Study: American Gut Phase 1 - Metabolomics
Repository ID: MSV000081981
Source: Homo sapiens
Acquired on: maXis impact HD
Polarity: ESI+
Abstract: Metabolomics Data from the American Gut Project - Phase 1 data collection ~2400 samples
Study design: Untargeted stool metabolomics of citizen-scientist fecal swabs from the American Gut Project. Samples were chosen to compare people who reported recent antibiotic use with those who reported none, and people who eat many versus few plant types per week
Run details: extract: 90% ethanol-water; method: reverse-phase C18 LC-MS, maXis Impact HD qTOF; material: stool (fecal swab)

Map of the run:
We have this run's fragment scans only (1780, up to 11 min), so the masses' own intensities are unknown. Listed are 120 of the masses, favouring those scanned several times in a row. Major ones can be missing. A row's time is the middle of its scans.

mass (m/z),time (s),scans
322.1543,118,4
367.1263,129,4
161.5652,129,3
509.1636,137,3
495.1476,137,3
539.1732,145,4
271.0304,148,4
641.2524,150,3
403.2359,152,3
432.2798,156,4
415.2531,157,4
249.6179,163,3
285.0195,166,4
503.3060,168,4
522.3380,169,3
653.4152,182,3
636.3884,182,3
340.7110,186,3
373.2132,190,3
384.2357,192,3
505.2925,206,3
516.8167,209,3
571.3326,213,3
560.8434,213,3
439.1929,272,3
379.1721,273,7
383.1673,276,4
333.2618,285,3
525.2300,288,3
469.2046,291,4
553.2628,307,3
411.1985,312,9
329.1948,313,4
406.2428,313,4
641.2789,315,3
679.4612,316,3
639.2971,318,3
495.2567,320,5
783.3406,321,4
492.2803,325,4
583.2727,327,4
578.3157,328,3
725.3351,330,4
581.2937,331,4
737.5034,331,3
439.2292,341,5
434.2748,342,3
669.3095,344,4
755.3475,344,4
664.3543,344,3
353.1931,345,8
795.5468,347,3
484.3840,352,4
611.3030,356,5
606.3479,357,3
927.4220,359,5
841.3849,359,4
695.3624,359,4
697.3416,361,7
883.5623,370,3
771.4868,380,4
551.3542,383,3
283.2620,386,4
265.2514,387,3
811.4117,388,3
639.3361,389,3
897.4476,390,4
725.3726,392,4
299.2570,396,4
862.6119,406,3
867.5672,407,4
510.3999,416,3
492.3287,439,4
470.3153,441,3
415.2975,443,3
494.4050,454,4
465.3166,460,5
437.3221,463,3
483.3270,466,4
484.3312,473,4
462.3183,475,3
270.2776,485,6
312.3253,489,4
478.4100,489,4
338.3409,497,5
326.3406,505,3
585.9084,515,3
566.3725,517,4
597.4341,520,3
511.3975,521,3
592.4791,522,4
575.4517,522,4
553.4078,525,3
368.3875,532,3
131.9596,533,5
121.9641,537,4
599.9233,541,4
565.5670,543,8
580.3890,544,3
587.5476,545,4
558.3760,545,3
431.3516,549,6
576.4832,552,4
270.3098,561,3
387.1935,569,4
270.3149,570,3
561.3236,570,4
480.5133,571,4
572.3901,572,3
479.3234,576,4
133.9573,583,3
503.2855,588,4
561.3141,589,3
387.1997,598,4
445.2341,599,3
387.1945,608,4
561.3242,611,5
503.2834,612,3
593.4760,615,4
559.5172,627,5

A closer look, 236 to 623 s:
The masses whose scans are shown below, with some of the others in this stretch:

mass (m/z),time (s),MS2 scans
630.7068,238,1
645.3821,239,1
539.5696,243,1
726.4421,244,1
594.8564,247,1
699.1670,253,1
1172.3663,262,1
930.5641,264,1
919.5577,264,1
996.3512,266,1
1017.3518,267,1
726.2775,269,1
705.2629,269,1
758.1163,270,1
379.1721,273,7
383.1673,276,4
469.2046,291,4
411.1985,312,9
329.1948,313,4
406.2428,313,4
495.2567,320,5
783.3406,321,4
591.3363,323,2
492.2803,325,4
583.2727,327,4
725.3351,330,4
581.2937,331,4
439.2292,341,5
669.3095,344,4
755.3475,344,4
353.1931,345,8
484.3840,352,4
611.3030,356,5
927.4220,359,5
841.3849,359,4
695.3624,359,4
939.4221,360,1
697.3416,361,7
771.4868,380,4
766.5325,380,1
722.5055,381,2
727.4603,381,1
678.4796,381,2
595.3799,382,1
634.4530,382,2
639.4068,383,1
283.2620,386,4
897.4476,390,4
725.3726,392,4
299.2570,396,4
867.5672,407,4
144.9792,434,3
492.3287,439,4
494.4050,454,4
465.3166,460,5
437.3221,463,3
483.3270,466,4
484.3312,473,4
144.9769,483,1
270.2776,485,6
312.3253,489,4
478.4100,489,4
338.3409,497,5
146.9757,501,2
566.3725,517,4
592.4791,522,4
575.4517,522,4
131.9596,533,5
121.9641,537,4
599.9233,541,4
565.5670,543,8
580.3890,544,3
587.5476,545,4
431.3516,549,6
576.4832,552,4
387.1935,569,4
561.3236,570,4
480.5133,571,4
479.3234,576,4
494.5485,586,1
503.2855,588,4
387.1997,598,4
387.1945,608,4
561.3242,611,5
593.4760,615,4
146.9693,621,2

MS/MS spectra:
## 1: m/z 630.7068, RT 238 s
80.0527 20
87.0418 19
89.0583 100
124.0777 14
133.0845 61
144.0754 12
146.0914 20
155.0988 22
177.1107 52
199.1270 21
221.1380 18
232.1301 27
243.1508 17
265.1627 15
Small ions: 146.0914 C5H12N3O2+. No confident formula. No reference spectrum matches.

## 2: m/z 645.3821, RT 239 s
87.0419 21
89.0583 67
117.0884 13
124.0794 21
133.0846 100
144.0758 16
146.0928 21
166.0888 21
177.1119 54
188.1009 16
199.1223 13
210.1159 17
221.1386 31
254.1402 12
Small ions: 144.0758 C5H10N3O2+. No confident formula. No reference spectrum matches.

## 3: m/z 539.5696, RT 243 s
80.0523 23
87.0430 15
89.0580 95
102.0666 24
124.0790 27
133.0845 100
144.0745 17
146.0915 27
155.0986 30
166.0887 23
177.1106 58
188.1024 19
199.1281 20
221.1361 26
Small ions: 146.0915 C5H12N3O2+, 87.0430 C4H7O2+. No confident formula. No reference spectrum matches.

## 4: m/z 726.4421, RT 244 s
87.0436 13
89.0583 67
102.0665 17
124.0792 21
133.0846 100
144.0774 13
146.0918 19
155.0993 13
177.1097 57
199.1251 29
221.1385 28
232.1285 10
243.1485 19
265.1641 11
Small ions: 146.0918 C5H12N3O2+, 87.0436 C4H7O2+. No confident formula. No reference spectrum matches.

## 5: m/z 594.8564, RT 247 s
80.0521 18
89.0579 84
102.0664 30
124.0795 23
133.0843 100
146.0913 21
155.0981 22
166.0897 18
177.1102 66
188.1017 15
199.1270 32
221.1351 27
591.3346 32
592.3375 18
Small ions: 146.0913 C5H12N3O2+. No confident formula. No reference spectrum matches.

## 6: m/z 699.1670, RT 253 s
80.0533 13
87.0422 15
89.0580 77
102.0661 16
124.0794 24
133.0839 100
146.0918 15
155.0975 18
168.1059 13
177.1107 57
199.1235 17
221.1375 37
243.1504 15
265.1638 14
Small ions: 146.0918 C5H12N3O2+. No confident formula. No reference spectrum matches.

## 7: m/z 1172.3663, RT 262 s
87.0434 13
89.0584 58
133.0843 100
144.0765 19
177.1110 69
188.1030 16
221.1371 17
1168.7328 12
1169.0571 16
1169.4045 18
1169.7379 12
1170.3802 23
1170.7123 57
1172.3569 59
Small ions: 87.0434 C4H7O2+. No confident formula. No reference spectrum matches.

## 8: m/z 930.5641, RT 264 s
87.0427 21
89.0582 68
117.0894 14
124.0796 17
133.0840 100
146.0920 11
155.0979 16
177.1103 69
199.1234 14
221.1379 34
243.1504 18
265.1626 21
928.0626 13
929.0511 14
No confident formula. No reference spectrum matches.

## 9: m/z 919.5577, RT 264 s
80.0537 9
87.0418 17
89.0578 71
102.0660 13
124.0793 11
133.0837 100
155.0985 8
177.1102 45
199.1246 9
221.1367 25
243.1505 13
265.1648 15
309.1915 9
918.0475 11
No confident formula. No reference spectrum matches.

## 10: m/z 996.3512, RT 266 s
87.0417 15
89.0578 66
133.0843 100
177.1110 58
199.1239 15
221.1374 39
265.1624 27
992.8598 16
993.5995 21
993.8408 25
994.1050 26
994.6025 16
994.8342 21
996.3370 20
No confident formula. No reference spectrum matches.

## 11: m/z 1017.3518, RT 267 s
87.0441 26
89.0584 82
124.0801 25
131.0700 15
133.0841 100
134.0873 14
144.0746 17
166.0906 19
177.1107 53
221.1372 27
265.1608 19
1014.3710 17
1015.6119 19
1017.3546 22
Small ions: 87.0441 C4H7O2+. No confident formula. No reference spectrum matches.

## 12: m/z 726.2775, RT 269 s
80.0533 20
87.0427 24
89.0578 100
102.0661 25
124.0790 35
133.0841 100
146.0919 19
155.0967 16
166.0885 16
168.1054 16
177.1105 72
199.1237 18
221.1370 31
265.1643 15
Small ions: 146.0919 C5H12N3O2+. No confident formula. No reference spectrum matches.

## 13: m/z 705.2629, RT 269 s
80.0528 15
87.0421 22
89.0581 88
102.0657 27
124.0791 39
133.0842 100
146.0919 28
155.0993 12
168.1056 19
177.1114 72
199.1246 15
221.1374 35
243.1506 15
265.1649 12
Formula candidates: C31H36F3N8O8+, score 0.84. Top candidate: [M+H]+ of C31H35F3N8O8. If C31H36F3N8O8+: fragments: 155.0993 C5H13F2N2O+, 146.0919 C5H12N3O2+, 102.0657 C3H8N3O+. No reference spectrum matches.

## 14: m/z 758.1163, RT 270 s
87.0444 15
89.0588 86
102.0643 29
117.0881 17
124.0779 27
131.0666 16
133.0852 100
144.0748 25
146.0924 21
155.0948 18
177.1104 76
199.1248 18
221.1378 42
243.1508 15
Small ions: 89.0588 C4H9O2+, 87.0444 C4H7O2+. No confident formula. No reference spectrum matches.

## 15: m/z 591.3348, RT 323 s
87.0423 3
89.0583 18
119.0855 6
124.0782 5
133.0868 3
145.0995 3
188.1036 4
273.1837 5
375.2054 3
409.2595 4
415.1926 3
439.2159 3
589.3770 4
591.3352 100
Small ions: 119.0855 C9H11+. No confident formula. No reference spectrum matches.

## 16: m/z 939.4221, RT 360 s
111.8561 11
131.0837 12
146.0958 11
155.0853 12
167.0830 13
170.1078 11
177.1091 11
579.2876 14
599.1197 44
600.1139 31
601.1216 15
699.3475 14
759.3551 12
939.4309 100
Neutral losses: C6H12O6 to 759.3551. Small ions: 155.0853 C12H11+, 146.0958 C10H12N+. No confident formula. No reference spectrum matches.

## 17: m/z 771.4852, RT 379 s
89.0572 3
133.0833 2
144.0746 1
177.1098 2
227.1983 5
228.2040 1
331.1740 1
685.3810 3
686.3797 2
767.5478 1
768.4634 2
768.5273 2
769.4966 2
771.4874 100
Tentative composition C39H72NaO13+. This scan alone may not settle the call.

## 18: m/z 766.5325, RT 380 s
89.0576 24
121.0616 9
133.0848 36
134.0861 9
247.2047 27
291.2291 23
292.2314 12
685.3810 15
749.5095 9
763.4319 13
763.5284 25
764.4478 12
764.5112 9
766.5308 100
Tentative composition C39H76NO13+.

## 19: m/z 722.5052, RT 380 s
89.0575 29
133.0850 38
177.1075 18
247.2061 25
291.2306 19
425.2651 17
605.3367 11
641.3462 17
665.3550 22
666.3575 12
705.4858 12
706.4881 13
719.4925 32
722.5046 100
Assigned ions: 291.2306 C19H31O2+, 247.2061 C17H27O+. [M+NH4]+ of C37H68O12, probably CCCCCCCCCc1ccc(OCCOCCOCCOCCOCCOCCOCCOCCOCCOCCOCCO)cc1.

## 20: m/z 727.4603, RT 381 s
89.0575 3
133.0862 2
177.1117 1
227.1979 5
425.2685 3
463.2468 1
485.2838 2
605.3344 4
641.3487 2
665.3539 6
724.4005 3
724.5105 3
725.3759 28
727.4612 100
Elutes with scan 19, and together they fit one molecule, C37H68O12, as [M+NH4]+ there and [M+Na]+ here. That would make the ion C37H68NaO12+.

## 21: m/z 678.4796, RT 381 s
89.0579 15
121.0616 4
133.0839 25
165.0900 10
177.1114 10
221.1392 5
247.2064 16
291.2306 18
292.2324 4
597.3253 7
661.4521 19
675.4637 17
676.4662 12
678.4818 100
Neutral losses: NH3 to 661.4521. The ion is C35H68NO11+. This scan alone may not settle the call.

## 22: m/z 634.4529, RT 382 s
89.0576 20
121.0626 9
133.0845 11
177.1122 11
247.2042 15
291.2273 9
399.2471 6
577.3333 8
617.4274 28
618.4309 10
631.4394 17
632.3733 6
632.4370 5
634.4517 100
Neutral losses: NH3 to 617.4274. The ion is C33H64NO10+. This scan alone may not settle the call.

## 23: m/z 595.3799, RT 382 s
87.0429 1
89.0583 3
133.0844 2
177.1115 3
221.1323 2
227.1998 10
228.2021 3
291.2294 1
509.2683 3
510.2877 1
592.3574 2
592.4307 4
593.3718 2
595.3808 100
Tentative composition C31H56NaO9+. This scan alone may not settle the call.
Structure candidates for C31H56O9 [M+Na]+, most likely first:
  CCCCCCCCCc1ccc(OCCOCCOCCOCCOCCOCCOCCOCCO)cc1: 0.19
  CCCCCCC(C)(C)c1ccc(OCCOCCOCCOCCOCCOCCOCCOCCO)cc1: 0.11
  something else: 0.70

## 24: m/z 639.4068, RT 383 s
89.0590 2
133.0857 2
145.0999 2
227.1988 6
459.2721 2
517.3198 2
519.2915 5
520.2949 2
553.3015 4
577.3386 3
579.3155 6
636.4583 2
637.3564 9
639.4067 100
Tentative composition C35H59O10+. This scan alone may not settle the call.

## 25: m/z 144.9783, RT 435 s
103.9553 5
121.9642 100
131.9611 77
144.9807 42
Likely inorganic or metal-containing ion.

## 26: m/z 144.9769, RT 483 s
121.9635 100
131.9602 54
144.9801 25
Likely inorganic or metal-containing ion.

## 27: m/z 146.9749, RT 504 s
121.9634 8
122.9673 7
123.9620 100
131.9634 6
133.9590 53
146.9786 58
Likely inorganic or metal-containing ion.

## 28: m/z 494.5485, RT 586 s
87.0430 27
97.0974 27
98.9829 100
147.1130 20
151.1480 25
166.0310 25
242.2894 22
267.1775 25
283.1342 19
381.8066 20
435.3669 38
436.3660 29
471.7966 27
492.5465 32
Small ions: 151.1480 C11H19+, 87.0430 C4H7O2+. No confident formula. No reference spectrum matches.

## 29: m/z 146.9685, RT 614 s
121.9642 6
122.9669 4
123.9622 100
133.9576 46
Likely inorganic or metal-containing ion.

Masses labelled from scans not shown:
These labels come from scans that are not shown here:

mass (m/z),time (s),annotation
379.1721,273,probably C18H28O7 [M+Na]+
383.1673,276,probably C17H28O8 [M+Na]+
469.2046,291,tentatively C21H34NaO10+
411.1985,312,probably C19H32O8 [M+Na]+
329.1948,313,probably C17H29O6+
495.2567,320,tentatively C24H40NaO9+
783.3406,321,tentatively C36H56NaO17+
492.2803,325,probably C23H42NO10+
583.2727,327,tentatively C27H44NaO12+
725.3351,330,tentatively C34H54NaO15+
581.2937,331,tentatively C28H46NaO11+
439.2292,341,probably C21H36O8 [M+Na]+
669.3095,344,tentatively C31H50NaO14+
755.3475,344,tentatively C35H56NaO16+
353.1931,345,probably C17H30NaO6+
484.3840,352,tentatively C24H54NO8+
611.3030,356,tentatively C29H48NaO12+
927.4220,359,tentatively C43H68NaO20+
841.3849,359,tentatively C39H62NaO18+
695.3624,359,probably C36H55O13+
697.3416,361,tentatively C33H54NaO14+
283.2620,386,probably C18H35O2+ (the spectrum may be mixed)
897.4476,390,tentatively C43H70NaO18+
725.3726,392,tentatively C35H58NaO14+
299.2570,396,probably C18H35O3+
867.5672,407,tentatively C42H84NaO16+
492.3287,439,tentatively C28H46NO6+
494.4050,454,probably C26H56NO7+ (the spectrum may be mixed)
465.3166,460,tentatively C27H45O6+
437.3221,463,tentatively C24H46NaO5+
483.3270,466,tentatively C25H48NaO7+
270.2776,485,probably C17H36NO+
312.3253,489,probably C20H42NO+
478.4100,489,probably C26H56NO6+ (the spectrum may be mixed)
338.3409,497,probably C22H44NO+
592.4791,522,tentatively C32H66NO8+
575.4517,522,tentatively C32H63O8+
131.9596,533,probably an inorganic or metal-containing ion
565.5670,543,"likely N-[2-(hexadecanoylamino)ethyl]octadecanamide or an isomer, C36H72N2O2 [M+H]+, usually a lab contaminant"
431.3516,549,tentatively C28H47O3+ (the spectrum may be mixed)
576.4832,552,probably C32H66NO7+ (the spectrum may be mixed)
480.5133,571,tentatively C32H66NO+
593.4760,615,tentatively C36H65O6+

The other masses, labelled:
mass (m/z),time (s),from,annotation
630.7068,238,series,"likely a PEG-type polymer or detergent, one of a series 44.026 Da apart in neutral mass"
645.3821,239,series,"likely a PEG-type polymer or detergent, one of a series 44.026 Da apart in neutral mass"
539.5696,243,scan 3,no label
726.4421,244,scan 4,no label
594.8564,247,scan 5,no label
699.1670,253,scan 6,no label
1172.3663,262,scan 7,no label
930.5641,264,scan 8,no label
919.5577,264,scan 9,no label
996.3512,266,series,"likely a PEG-type polymer or detergent, one of a series 44.026 Da apart in neutral mass"
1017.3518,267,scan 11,no label
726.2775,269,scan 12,no label
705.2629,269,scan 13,no label
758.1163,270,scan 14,no label
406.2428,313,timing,probably [M+NH4]+ of the molecule that gives 411.1985 (C19H32O8)
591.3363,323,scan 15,no label
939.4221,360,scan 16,no label
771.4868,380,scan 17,tentatively C39H72NaO13+
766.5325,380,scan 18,"tentatively C39H76NO13+, in a PEG-type series, so probably a contaminant"
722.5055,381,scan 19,"likely CCCCCCCCCc1ccc(OCCOCCOCCOCCOCCOCCOCCOCCOCCOCCOCCO)cc1, C37H68O12 [M+NH4]+, usually a lab contaminant"
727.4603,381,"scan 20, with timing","probably [M+Na]+ of the molecule that gives 722.5055 (C37H68O12), usually a lab contaminant"
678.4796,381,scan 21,"probably C35H68NO11+, in a PEG-type series, so probably a contaminant"
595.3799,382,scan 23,tentatively C31H56NaO9+
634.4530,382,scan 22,"probably C33H64NO10+, in a PEG-type series, so probably a contaminant"
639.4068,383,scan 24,tentatively C35H59O10+
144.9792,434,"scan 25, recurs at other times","probably an inorganic or metal-containing ion (perhaps background, or a peak's tail)"
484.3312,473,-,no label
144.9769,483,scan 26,probably an inorganic or metal-containing ion
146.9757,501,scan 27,probably an inorganic or metal-containing ion
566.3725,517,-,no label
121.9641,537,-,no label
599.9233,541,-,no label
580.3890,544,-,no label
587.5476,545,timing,"probably [M+Na]+ of the molecule that gives 565.5670 (likely N-[2-(hexadecanoylamino)ethyl]octadecanamide or an isomer), usually a lab contaminant"
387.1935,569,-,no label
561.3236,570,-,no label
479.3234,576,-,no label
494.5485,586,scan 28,no label
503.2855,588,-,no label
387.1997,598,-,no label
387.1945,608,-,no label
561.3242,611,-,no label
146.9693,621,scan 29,probably an inorganic or metal-containing ion

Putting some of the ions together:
- At 312 s, 2 masses probably come from one molecule, C19H32O8: 411.1985 [M+Na]+ and 406.2428 [M+NH4]+.
- At 381 s, 2 masses probably come from one molecule, likely CCCCCCCCCc1ccc(OCCOCCOCCOCCOCCOCCOCCOCCOCCOCCOCCO)cc1 (C37H68O12), usually a lab contaminant: 722.5055 [M+NH4]+ and 727.4603 [M+Na]+.
- At 543 s, 2 masses probably come from one molecule, likely N-[2-(hexadecanoylamino)ethyl]octadecanamide or an isomer (C36H72N2O2), usually a lab contaminant: 565.5670 [M+H]+ and 587.5476 [M+Na]+.